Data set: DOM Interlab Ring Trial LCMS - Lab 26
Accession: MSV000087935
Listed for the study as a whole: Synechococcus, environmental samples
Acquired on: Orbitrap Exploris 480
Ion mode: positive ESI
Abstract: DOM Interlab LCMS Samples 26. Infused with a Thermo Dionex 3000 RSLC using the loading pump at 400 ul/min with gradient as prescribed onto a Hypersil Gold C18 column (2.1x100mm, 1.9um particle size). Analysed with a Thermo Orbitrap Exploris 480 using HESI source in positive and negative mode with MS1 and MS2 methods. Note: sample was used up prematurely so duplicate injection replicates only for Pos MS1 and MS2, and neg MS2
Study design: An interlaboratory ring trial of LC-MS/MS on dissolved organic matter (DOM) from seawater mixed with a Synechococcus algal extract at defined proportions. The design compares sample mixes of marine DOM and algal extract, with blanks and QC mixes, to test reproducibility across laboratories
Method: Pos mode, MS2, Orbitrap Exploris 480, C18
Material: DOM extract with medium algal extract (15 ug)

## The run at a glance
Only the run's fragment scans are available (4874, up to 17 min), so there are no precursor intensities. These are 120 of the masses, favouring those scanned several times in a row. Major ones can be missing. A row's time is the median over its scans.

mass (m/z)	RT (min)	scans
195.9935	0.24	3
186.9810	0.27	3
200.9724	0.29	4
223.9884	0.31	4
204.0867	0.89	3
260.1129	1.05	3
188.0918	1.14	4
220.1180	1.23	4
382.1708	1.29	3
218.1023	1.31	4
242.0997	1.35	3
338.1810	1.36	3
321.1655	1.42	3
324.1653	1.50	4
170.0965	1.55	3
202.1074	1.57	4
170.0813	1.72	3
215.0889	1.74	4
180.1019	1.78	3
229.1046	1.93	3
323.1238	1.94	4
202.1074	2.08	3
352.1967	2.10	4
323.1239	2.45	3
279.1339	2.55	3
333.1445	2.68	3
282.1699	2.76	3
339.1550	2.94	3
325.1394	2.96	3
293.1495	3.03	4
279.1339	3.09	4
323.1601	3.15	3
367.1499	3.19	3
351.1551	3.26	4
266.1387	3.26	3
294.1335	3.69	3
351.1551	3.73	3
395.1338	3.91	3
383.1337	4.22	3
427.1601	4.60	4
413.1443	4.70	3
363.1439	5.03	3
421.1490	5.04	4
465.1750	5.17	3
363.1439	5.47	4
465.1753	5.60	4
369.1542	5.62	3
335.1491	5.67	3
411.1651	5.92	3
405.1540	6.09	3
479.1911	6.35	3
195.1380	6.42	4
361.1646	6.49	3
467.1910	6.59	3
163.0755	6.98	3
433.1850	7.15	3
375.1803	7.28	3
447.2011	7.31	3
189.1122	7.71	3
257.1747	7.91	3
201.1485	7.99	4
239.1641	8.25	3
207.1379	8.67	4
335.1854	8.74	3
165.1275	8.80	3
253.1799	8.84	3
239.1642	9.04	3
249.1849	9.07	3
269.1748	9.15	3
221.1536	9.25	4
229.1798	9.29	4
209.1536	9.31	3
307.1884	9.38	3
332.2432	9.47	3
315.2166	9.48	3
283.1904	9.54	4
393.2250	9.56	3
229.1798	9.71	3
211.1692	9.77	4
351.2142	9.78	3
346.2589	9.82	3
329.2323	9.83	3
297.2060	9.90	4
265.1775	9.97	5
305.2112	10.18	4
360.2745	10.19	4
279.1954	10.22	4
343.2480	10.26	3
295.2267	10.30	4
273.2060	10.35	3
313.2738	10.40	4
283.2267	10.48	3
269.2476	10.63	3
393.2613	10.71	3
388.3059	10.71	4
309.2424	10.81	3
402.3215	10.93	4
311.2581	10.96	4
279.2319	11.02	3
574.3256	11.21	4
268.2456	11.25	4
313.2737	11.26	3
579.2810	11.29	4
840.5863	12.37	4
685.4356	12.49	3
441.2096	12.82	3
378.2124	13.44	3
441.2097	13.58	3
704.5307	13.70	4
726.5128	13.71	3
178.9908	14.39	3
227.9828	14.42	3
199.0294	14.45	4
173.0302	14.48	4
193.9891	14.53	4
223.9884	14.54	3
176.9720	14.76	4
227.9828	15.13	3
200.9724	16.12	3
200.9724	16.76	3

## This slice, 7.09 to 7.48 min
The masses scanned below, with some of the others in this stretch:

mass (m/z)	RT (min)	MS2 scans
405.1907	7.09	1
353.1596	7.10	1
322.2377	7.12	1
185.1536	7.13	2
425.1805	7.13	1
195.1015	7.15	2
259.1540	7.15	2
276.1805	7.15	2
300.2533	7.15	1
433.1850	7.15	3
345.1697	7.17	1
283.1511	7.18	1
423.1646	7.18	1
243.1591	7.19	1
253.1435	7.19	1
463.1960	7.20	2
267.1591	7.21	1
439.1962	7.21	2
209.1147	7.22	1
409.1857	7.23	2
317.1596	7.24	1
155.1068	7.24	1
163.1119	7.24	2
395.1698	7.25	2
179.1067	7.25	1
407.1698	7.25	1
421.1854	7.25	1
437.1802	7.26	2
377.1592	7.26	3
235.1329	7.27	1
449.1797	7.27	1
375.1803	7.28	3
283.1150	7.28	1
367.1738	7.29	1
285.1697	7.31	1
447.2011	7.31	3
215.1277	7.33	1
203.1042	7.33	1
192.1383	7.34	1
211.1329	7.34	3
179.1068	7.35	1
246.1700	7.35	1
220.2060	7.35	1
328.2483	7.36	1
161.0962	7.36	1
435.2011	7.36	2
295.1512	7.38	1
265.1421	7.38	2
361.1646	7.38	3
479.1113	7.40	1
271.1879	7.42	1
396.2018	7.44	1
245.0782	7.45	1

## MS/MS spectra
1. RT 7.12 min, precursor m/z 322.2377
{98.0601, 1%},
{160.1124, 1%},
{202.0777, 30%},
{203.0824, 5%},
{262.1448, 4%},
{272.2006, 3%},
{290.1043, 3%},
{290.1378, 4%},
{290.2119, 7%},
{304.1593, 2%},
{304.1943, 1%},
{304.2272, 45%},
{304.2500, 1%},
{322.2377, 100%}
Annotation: Likely formula C19H31NO3 ([M+H]+, ion C19H32NO3+). Confidence 0.81.
Possible structures for C19H31NO3 [M+H]+ (probability):
- Penicolinate D, COC(=O)c1ccc(CCCCCCCCCCC(C)O)cn1: 5%
- CCCCCCCCC1CCCc2[nH]c(CO)c(OC)c(=O)c21: 4%
- CCCCCCCCC1CCC(O)c2[nH]c(C)c(OC)c(=O)c21: 3%
- something else: 88%
Peak formulas, by exact mass:
- 322.2377 = C19H32NO3+ (precursor)
- 304.2272 = C19H30NO2+
- 290.2119 = C18H28NO2+
- 272.2006 = C18H26NO+

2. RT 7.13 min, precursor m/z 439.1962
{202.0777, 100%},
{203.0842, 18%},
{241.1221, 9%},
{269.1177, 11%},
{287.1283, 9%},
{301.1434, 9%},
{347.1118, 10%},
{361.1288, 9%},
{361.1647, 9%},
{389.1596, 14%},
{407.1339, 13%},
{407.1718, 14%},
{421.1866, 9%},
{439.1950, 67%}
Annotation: Ion formula probably C22H31O9+. Confidence 0.65.
Peak formulas, by exact mass:
- 439.1950 = C22H31O9+ (precursor)
- 421.1866 = C22H29O8+
- 389.1596 = C21H25O7+
- 361.1647 = C20H25O6+
- 361.1288 = C19H21O7+
- 301.1434 = C18H21O4+
- 287.1283 = C17H19O4+
- 241.1221 = C16H17O2+

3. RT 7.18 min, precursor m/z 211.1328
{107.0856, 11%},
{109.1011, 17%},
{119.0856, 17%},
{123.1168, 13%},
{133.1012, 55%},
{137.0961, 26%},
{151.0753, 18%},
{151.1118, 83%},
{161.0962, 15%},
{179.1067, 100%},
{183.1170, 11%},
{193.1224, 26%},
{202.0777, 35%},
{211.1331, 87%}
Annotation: Level 3: related to the [M+H]+ ion of Methyl jasmonate, CCC=CCC1C(=O)CCC1CC(=O)OC, with -CH2 (-14.0157 Da). That gives C12H18O3 ([M+H]+). Likely change: one CH2 fewer (demethylated form or lower homolog). The formula is firmer than the structure.
Peak formulas, by exact mass:
- 211.1331 = C12H19O3+ (precursor)
- 193.1224 = C12H17O2+
- 179.1067 = C11H15O2+
- 161.0962 = C11H13O+
- 151.1118 = C10H15O+
- 151.0753 = C9H11O2+
- 137.0961 = C9H13O+
- 133.1012 = C10H13+
- 123.1168 = C9H15+
- 119.0856 = C9H11+
- 109.1011 = C8H13+
- 107.0856 = C8H11+

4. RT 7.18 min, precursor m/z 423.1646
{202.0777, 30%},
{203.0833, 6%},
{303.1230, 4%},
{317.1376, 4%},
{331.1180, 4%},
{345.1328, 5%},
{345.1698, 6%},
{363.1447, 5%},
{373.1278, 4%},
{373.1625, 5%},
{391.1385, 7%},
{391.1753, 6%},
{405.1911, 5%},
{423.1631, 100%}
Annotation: Likely formula C21H26O9 ([M+H]+, ion C21H27O9+). Confidence 0.82.
Peak formulas, by exact mass:
- 423.1631 = C21H27O9+ (precursor)
- 391.1385 = C20H23O8+
- 373.1278 = C20H21O7+
- 363.1447 = C19H23O7+
- 345.1698 = C20H25O5+
- 345.1328 = C19H21O6+
- 331.1180 = C18H19O6+
- 317.1376 = C18H21O5+
- 303.1230 = C17H19O5+

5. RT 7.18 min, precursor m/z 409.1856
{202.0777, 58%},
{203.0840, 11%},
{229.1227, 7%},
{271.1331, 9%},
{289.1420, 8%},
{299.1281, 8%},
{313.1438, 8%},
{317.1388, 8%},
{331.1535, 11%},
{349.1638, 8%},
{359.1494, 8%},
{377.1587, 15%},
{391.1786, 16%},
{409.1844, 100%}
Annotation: Likely formula C21H28O8 ([M+H]+, ion C21H29O8+). Confidence 0.83.
Peak formulas, by exact mass:
- 409.1844 = C21H29O8+ (precursor)
- 377.1587 = C20H25O7+
- 359.1494 = C20H23O6+
- 349.1638 = C19H25O6+
- 331.1535 = C19H23O5+
- 317.1388 = C18H21O5+
- 313.1438 = C19H21O4+
- 299.1281 = C18H19O4+
- 271.1331 = C17H19O3+
- 229.1227 = C15H17O2+

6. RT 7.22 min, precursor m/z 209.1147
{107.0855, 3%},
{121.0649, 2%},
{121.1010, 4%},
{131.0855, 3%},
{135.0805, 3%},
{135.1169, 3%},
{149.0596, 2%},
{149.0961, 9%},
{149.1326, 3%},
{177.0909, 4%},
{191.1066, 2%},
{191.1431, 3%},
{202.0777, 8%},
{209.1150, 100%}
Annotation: Likely formula C10H18O3 ([M+Na]+, ion C10H18NaO3+). Confidence 0.72.
Peak formulas, by exact mass:
- 209.1150 = C10H18NaO3+ (precursor)
- 149.0961 = C10H13O+
- 135.1169 = C10H15+
- 135.0805 = C9H11O+
- 131.0855 = C10H11+
- 121.1010 = C9H13+
- 121.0649 = C8H9O+
- 107.0855 = C8H11+

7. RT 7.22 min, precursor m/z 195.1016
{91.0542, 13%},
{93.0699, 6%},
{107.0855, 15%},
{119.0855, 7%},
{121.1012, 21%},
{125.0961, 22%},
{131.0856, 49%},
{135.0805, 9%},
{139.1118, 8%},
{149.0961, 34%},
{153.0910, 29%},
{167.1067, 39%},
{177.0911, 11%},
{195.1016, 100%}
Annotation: Ion formula C11H15O3+; adduct and structure open. Confidence 1.00.
Peak formulas, by exact mass:
- 195.1016 = C11H15O3+ (precursor)
- 177.0911 = C11H13O2+
- 167.1067 = C10H15O2+
- 153.0910 = C9H13O2+
- 149.0961 = C10H13O+
- 139.1118 = C9H15O+
- 135.0805 = C9H11O+
- 131.0856 = C10H11+
- 125.0961 = C8H13O+
- 121.1012 = C9H13+
- 119.0855 = C9H11+
- 107.0855 = C8H11+
- 93.0699 = C7H9+
- 91.0542 = C7H7+

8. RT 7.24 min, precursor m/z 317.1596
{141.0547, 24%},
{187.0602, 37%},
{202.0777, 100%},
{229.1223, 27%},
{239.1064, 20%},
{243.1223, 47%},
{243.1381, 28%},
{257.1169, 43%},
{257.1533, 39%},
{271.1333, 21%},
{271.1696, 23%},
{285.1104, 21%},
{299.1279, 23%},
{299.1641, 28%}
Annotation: Reads as calcium adduct ion (CaC10H28N3O4Na+). Confidence 0.50.

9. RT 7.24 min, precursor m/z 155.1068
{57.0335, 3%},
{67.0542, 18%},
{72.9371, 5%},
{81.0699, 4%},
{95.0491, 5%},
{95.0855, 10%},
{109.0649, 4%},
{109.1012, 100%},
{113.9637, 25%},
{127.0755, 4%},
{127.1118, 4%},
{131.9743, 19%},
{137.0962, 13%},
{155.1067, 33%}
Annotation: Likely formula C9H14O2 ([M+H]+, ion C9H15O2+). Confidence 0.80.
Possible structures for C9H14O2 [M+H]+ (probability):
- 4-Oxo-2-nonenal, CCCCCC(=O)C=CC=O: 6%
- 5-pentyl-3H-furan-2-one, CCCCCC1=CCC(=O)O1: 6%
- 2-propan-2-ylcyclohexane-1,4-dione, CC(C)C1CC(=O)CCC1=O: 3%
- something else: 85%
Peak formulas, by exact mass:
- 155.1067 = C9H15O2+ (precursor)
- 137.0962 = C9H13O+
- 127.1118 = C8H15O+
- 109.1012 = C8H13+
- 95.0855 = C7H11+
- 95.0491 = C6H7O+
- 67.0542 = C5H7+

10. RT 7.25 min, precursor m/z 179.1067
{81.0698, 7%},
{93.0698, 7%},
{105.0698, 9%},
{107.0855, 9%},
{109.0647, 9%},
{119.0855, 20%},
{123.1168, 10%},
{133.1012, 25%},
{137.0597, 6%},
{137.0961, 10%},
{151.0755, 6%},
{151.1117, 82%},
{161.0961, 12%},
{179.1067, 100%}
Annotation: Ion formula C11H15O2+; adduct and structure open. Confidence 1.00.
Peak formulas, by exact mass:
- 179.1067 = C11H15O2+ (precursor)
- 161.0961 = C11H13O+
- 151.1117 = C10H15O+
- 151.0755 = C9H11O2+
- 137.0961 = C9H13O+
- 137.0597 = C8H9O2+
- 133.1012 = C10H13+
- 123.1168 = C9H15+
- 119.0855 = C9H11+
- 109.0647 = C7H9O+
- 107.0855 = C8H11+
- 105.0698 = C8H9+
- 93.0698 = C7H9+
- 81.0698 = C6H9+

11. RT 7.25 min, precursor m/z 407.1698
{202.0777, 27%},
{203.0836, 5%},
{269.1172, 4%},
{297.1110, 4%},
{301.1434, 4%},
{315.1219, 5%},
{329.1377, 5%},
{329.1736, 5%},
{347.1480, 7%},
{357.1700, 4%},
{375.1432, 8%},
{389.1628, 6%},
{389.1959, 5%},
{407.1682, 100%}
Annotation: Likely formula C21H26O8 ([M+H]+, ion C21H27O8+). Confidence 0.84.
Peak formulas, by exact mass:
- 407.1682 = C21H27O8+ (precursor)
- 375.1432 = C20H23O7+
- 347.1480 = C19H23O6+
- 329.1377 = C19H21O5+
- 315.1219 = C18H19O5+
- 301.1434 = C18H21O4+
- 269.1172 = C17H17O3+

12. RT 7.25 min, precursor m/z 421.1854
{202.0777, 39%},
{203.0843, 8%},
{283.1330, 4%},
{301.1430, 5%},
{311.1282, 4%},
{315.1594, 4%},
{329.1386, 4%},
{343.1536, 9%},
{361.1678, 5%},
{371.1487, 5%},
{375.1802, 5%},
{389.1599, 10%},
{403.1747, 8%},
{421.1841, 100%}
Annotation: Likely formula C22H28O8 ([M+H]+, ion C22H29O8+). Confidence 0.86.
Peak formulas, by exact mass:
- 421.1841 = C22H29O8+ (precursor)
- 403.1747 = C22H27O7+
- 389.1599 = C21H25O7+
- 375.1802 = C21H27O6+
- 371.1487 = C21H23O6+
- 343.1536 = C20H23O5+
- 329.1386 = C19H21O5+
- 315.1594 = C19H23O4+
- 311.1282 = C19H19O4+
- 301.1430 = C18H21O4+
- 283.1330 = C18H19O3+

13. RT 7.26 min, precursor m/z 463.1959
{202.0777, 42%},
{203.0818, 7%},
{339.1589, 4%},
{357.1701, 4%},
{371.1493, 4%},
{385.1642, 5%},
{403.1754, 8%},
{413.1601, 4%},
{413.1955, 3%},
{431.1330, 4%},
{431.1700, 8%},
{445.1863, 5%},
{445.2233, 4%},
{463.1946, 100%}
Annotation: Likely formula C24H30O9 ([M+H]+, ion C24H31O9+). Confidence 0.82.
Peak formulas, by exact mass:
- 463.1946 = C24H31O9+ (precursor)
- 445.1863 = C24H29O8+
- 431.1700 = C23H27O8+
- 413.1601 = C23H25O7+
- 403.1754 = C22H27O7+
- 385.1642 = C22H25O6+
- 371.1493 = C21H23O6+
- 357.1701 = C21H25O5+
- 339.1589 = C21H23O4+

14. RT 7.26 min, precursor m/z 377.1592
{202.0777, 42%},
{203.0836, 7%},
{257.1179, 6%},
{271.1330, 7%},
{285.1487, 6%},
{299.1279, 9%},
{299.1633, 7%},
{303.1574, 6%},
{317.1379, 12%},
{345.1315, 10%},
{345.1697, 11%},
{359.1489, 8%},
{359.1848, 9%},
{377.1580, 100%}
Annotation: Ion formula C20H25O7+; adduct and structure open. Confidence 1.00.
Peak formulas, by exact mass:
- 377.1580 = C20H25O7+ (precursor)
- 359.1489 = C20H23O6+
- 317.1379 = C18H21O5+
- 299.1633 = C19H23O3+
- 299.1279 = C18H19O4+
- 285.1487 = C18H21O3+
- 271.1330 = C17H19O3+
- 257.1179 = C16H17O3+

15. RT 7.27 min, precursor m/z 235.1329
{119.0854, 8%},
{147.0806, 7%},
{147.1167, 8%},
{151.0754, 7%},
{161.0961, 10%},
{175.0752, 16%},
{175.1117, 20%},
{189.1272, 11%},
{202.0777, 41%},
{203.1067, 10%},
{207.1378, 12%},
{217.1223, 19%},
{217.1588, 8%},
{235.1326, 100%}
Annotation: Likely formula C14H18O3 ([M+H]+, ion C14H19O3+). Confidence 0.72.
Possible structures for C14H18O3 [M+H]+ (probability):
- CC1(C)CC2CC(C=O)=C3COC(=O)CC32C1: 4%
- CC1=C2C(=O)OC3CCC(C)(C)C(=CO1)C23C: 3%
- CC(C)C12CCC(C)(CC1)C1=C2C(=O)OC1=O: 3%
- something else: 90%
Peak formulas, by exact mass:
- 235.1326 = C14H19O3+ (precursor)
- 217.1223 = C14H17O2+
- 207.1378 = C13H19O2+
- 203.1067 = C13H15O2+
- 189.1272 = C13H17O+
- 175.1117 = C12H15O+
- 175.0752 = C11H11O2+
- 161.0961 = C11H13O+
- 151.0754 = C9H11O2+
- 147.1167 = C11H15+
- 147.0806 = C10H11O+
- 119.0854 = C9H11+

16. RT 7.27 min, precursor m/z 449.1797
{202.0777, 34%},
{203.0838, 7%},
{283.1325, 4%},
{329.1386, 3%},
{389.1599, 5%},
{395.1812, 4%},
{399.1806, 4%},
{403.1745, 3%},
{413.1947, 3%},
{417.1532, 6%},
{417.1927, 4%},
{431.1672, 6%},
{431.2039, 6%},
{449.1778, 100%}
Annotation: Ranked ion formulas (unconfirmed): C23H29O9+, score 0.68. If right, neutral C23H28O9, [M+H]+. Under C23H29O9+: fragment formulas: 417.1532 C22H25O8+, 403.1745 C22H27O7+, 389.1599 C21H25O7+, 329.1386 C19H21O5+, 283.1325 C18H19O3+. Losses from the precursor: CH4O to 417.1532.

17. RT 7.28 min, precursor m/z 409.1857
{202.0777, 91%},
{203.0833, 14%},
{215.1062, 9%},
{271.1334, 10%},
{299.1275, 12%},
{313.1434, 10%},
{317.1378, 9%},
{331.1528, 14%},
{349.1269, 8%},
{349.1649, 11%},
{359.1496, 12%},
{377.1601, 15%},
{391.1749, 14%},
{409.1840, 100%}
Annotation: Likely formula C21H28O8 ([M+H]+, ion C21H29O8+). Confidence 0.83.
Peak formulas, by exact mass:
- 409.1840 = C21H29O8+ (precursor)
- 391.1749 = C21H27O7+
- 377.1601 = C20H25O7+
- 359.1496 = C20H23O6+
- 349.1649 = C19H25O6+
- 317.1378 = C18H21O5+
- 313.1434 = C19H21O4+
- 299.1275 = C18H19O4+
- 271.1334 = C17H19O3+
- 215.1062 = C14H15O2+

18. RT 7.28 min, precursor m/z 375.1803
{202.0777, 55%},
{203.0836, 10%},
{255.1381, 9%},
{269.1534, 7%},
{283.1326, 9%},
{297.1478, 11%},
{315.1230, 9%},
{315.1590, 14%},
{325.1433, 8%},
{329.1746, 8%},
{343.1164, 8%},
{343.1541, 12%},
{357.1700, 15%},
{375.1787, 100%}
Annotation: Ion formula C21H27O6+; adduct and structure open. Confidence 0.99.
Peak formulas, by exact mass:
- 375.1787 = C21H27O6+ (precursor)
- 357.1700 = C21H25O5+
- 343.1541 = C20H23O5+
- 329.1746 = C20H25O4+
- 325.1433 = C20H21O4+
- 315.1590 = C19H23O4+
- 315.1230 = C18H19O5+
- 297.1478 = C19H21O3+
- 283.1326 = C18H19O3+
- 269.1534 = C18H21O2+
- 255.1381 = C17H19O2+

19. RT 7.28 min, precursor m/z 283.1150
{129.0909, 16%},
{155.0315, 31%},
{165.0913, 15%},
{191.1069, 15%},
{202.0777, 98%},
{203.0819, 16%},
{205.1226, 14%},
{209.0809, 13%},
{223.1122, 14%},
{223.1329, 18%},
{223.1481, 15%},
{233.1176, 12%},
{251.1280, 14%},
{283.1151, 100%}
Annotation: Ion formula C12H20NaO6+; adduct and structure open. This ion alone may not settle the call.

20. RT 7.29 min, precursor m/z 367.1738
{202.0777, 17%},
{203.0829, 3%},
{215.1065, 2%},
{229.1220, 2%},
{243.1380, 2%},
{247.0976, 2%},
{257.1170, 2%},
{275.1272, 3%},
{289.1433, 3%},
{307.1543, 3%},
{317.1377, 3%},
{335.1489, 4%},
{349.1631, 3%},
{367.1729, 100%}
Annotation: Likely formula C19H26O7 ([M+H]+, ion C19H27O7+). Confidence 0.85.
Peak formulas, by exact mass:
- 367.1729 = C19H27O7+ (precursor)
- 335.1489 = C18H23O6+
- 317.1377 = C18H21O5+
- 307.1543 = C17H23O5+
- 289.1433 = C17H21O4+
- 275.1272 = C16H19O4+
- 257.1170 = C16H17O3+
- 243.1380 = C16H19O2+
- 229.1220 = C15H17O2+
- 215.1065 = C14H15O2+

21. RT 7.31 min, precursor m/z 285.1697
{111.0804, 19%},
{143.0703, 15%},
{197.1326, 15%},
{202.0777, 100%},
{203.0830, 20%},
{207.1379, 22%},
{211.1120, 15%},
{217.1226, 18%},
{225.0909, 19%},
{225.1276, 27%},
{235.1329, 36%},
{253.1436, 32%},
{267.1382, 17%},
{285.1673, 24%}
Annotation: Ion formula probably C15H25O5+.

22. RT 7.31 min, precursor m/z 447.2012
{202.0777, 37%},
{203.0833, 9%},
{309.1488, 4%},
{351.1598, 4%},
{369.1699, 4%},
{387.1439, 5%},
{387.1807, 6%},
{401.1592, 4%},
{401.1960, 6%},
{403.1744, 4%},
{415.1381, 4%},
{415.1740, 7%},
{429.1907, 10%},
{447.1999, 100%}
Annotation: Likely formula C24H30O8 ([M+H]+, ion C24H31O8+). Confidence 0.77.
Peak formulas, by exact mass:
- 447.1999 = C24H31O8+ (precursor)
- 429.1907 = C24H29O7+
- 415.1740 = C23H27O7+
- 403.1744 = C22H27O7+
- 401.1960 = C23H29O6+
- 401.1592 = C22H25O7+
- 387.1807 = C22H27O6+
- 387.1439 = C21H23O7+
- 369.1699 = C22H25O5+
- 351.1598 = C22H23O4+
- 309.1488 = C20H21O3+

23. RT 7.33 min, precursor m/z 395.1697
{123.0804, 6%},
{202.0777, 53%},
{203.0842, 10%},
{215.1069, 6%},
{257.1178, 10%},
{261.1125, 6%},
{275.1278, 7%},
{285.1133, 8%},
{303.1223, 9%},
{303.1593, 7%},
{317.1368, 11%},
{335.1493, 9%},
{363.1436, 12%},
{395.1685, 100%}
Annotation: Likely formula C20H26O8 ([M+H]+, ion C20H27O8+). Confidence 0.92.
Peak formulas, by exact mass:
- 395.1685 = C20H27O8+ (precursor)
- 363.1436 = C19H23O7+
- 335.1493 = C18H23O6+
- 303.1593 = C18H23O4+
- 303.1223 = C17H19O5+
- 275.1278 = C16H19O4+
- 261.1125 = C15H17O4+
- 257.1178 = C16H17O3+
- 215.1069 = C14H15O2+
- 123.0804 = C8H11O+

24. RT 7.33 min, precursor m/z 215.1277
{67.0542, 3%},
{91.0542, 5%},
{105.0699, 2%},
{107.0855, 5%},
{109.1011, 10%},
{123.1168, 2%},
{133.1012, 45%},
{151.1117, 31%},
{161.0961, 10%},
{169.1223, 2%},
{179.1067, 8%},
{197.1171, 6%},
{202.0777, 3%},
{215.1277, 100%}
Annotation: Ion formula C11H19O4+; adduct and structure open. Confidence 1.00.
Peak formulas, by exact mass:
- 215.1277 = C11H19O4+ (precursor)
- 197.1171 = C11H17O3+
- 179.1067 = C11H15O2+
- 169.1223 = C10H17O2+
- 161.0961 = C11H13O+
- 151.1117 = C10H15O+
- 133.1012 = C10H13+
- 123.1168 = C9H15+
- 109.1011 = C8H13+
- 107.0855 = C8H11+
- 105.0699 = C8H9+
- 91.0542 = C7H7+
- 67.0542 = C5H7+

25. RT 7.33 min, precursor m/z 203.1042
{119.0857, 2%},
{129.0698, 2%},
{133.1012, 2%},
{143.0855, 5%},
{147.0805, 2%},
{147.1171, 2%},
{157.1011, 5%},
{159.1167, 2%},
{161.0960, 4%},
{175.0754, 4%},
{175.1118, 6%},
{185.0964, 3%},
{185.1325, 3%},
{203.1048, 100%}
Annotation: Ion formula C11H16NaO2+; adduct and structure open. This ion alone may not settle the call.

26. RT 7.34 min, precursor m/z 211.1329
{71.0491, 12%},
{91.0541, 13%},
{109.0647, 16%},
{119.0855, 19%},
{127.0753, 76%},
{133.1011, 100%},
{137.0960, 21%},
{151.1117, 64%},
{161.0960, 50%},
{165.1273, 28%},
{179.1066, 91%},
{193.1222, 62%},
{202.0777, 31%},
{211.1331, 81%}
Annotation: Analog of Methyl jasmonate (CCC=CCC1C(=O)CCC1CC(=O)OC); mass difference -14.0157, -CH2. That gives C12H18O3 ([M+H]+). The scaffold is a hypothesis.
Peak formulas, by exact mass:
- 211.1331 = C12H19O3+ (precursor)
- 193.1222 = C12H17O2+
- 179.1066 = C11H15O2+
- 165.1273 = C11H17O+
- 161.0960 = C11H13O+
- 151.1117 = C10H15O+
- 137.0960 = C9H13O+
- 133.1011 = C10H13+
- 119.0855 = C9H11+
- 109.0647 = C7H9O+
- 91.0541 = C7H7+
- 71.0491 = C4H7O+

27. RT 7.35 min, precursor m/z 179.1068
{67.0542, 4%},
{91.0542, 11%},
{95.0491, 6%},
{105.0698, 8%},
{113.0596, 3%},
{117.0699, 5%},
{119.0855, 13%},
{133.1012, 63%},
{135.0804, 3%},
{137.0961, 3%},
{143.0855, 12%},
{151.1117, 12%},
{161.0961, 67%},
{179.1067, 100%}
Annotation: Ion formula C11H15O2+; adduct and structure open. Confidence 0.99.
Peak formulas, by exact mass:
- 179.1067 = C11H15O2+ (precursor)
- 161.0961 = C11H13O+
- 151.1117 = C10H15O+
- 143.0855 = C11H11+
- 137.0961 = C9H13O+
- 135.0804 = C9H11O+
- 133.1012 = C10H13+
- 119.0855 = C9H11+
- 117.0699 = C9H9+
- 113.0596 = C6H9O2+
- 105.0698 = C8H9+
- 95.0491 = C6H7O+
- 91.0542 = C7H7+
- 67.0542 = C5H7+

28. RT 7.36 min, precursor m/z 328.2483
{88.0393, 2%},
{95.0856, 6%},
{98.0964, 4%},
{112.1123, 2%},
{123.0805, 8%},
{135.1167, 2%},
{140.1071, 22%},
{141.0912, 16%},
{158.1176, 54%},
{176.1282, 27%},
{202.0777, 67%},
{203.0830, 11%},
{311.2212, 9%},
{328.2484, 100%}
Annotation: Ion formula C18H34NO4+; adduct and structure open. Confidence 1.00.
Peak formulas, by exact mass:
- 328.2484 = C18H34NO4+ (precursor)
- 311.2212 = C18H31O4+
- 176.1282 = C8H18NO3+
- 158.1176 = C8H16NO2+
- 141.0912 = C8H13O2+
- 140.1071 = C8H14NO+
- 123.0805 = C8H11O+
- 98.0964 = C6H12N+
- 95.0856 = C7H11+

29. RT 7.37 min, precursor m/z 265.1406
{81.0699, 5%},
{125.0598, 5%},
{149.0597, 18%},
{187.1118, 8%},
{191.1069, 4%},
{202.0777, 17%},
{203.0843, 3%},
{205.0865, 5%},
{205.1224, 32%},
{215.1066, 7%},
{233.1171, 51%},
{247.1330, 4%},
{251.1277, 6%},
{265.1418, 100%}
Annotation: By mass alone: 125.0598 C7H9O2+, 81.0699 C6H9+.

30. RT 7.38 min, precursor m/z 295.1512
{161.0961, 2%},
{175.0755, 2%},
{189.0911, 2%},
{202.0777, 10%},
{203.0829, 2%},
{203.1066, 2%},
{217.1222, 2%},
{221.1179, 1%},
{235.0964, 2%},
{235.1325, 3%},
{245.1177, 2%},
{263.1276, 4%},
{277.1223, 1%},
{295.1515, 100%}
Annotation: No annotation.

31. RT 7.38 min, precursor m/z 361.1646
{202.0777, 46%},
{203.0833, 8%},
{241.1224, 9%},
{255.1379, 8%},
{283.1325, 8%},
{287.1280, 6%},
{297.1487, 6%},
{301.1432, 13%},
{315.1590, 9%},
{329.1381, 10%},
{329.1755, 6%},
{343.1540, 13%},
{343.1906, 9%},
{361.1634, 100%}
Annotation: Ion formula C20H25O6+; adduct and structure open. May be an in-source fragment. Confidence 1.00.
Peak formulas, by exact mass:
- 361.1634 = C20H25O6+ (precursor)
- 343.1540 = C20H23O5+
- 329.1381 = C19H21O5+
- 315.1590 = C19H23O4+
- 301.1432 = C18H21O4+
- 297.1487 = C19H21O3+
- 287.1280 = C17H19O4+
- 283.1325 = C18H19O3+
- 255.1379 = C17H19O2+
- 241.1224 = C16H17O2+

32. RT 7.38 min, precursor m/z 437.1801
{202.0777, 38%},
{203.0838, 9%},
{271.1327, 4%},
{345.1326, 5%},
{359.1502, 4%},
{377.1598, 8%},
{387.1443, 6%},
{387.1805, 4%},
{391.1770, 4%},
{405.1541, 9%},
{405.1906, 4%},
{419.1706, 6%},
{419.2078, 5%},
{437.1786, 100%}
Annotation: Ion formula C22H29O9+; adduct and structure open. Confidence 0.97.
Peak formulas, by exact mass:
- 437.1786 = C22H29O9+ (precursor)
- 419.1706 = C22H27O8+
- 405.1541 = C21H25O8+
- 387.1443 = C21H23O7+
- 377.1598 = C20H25O7+
- 345.1326 = C19H21O6+
- 271.1327 = C17H19O3+

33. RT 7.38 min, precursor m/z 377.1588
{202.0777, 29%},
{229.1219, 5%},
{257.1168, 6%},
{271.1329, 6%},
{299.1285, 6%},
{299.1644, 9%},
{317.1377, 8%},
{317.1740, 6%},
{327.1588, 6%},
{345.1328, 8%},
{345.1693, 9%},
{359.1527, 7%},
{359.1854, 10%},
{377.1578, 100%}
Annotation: Ion formula probably C20H25O7+. May be an in-source fragment. Confidence 0.89.
Peak formulas, by exact mass:
- 377.1578 = C20H25O7+ (precursor)
- 345.1328 = C19H21O6+
- 317.1377 = C18H21O5+
- 299.1644 = C19H23O3+
- 299.1285 = C18H19O4+
- 271.1329 = C17H19O3+
- 257.1168 = C16H17O3+
- 229.1219 = C15H17O2+

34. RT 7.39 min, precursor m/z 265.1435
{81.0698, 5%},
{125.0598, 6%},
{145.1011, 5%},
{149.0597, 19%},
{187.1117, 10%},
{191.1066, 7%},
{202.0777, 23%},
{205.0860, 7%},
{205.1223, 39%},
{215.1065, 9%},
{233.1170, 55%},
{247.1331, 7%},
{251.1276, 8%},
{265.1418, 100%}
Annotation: Losses from the precursor: H2O to 247.1331, CH4O to 233.1170, C2H4O2 to 205.1223. By mass alone: 145.1011 C11H13+, 125.0598 C7H9O2+, 81.0698 C6H9+.

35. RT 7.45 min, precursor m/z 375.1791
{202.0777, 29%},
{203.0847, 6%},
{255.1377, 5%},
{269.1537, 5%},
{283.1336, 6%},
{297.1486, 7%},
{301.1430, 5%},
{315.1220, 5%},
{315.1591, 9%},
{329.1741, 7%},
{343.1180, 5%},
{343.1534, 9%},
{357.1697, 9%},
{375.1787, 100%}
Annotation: Likely formula C21H26O6 ([M+H]+, ion C21H27O6+). Confidence 0.84.
Peak formulas, by exact mass:
- 375.1787 = C21H27O6+ (precursor)
- 357.1697 = C21H25O5+
- 343.1534 = C20H23O5+
- 329.1741 = C20H25O4+
- 315.1591 = C19H23O4+
- 315.1220 = C18H19O5+
- 301.1430 = C18H21O4+
- 297.1486 = C19H21O3+
- 283.1336 = C18H19O3+
- 269.1537 = C18H21O2+
- 255.1377 = C17H19O2+

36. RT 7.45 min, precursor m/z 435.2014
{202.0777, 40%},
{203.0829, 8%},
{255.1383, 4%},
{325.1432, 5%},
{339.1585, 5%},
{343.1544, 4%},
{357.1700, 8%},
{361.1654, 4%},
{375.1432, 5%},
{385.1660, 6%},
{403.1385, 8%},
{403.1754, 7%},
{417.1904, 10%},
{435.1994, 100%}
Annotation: Ion formula C23H31O8+; adduct and structure open. Confidence 0.97.
Peak formulas, by exact mass:
- 435.1994 = C23H31O8+ (precursor)
- 417.1904 = C23H29O7+
- 403.1754 = C22H27O7+
- 375.1432 = C20H23O7+
- 361.1654 = C20H25O6+
- 357.1700 = C21H25O5+
- 343.1544 = C20H23O5+
- 339.1585 = C21H23O4+
- 325.1432 = C20H21O4+
- 255.1383 = C17H19O2+

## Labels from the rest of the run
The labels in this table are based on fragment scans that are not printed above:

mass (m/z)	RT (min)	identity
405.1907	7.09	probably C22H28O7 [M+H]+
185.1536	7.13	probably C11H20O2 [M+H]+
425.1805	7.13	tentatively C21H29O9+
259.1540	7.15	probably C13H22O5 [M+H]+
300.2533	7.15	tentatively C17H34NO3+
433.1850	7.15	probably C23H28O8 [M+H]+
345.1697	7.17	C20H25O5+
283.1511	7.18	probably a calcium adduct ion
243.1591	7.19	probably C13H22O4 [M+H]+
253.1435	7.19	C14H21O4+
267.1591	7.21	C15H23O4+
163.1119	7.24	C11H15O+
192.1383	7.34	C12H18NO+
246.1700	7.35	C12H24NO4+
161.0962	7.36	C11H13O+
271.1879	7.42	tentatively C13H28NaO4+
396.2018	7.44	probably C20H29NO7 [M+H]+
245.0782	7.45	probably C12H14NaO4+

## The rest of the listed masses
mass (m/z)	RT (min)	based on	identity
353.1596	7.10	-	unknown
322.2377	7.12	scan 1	probably C19H31NO3 [M+H]+
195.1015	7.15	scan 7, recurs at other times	C11H15O3+ (perhaps background, or a peak's tail)
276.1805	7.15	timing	probably [M+NH4]+ of the molecule that gives 259.1540 (C13H22O5)
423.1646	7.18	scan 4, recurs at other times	probably C21H26O9 [M+H]+ (perhaps background, or a peak's tail)
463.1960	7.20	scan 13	probably C24H30O9 [M+H]+
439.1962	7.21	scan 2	tentatively C22H31O9+
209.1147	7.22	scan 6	probably C10H18O3 [M+Na]+
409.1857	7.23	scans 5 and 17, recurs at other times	probably C21H28O8 [M+H]+ (perhaps background, or a peak's tail)
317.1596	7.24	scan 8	probably a calcium adduct ion
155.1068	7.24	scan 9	probably C9H14O2 [M+H]+
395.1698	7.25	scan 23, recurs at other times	probably C20H26O8 [M+H]+ (perhaps background, or a peak's tail)
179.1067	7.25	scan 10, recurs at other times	C11H15O2+ (perhaps background, or a peak's tail)
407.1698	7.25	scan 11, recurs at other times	probably C21H26O8 [M+H]+ (perhaps background, or a peak's tail)
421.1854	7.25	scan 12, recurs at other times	probably C22H28O8 [M+H]+ (perhaps background, or a peak's tail)
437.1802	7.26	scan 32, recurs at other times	C22H29O9+ (perhaps background, or a peak's tail)
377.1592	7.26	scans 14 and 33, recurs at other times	C20H25O7+ (perhaps background, or a peak's tail)
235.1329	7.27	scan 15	probably C14H18O3 [M+H]+
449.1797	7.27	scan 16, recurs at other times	unknown (perhaps background, or a peak's tail)
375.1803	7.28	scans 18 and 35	probably C21H26O6 [M+H]+
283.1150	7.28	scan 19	probably C12H20NaO6+
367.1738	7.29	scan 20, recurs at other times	probably C19H26O7 [M+H]+ (perhaps background, or a peak's tail)
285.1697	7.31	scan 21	tentatively C15H25O5+
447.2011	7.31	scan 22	probably C24H30O8 [M+H]+
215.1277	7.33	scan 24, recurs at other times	C11H19O4+ (perhaps background, or a peak's tail)
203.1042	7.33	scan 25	probably C11H16NaO2+
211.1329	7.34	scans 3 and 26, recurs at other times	probably C12H18O3 [M+H]+ (perhaps background, or a peak's tail)
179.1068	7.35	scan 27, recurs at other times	C11H15O2+ (perhaps background, or a peak's tail)
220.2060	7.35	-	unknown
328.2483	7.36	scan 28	C18H34NO4+
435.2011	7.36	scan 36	C23H31O8+
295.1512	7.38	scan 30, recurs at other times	unknown (perhaps background, or a peak's tail)
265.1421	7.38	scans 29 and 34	unknown
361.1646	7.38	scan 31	C20H25O6+
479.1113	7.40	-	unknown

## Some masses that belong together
- At 7.15 min, 2 masses probably come from one molecule, C13H22O5: 259.1540 [M+H]+ and 276.1805 [M+NH4]+.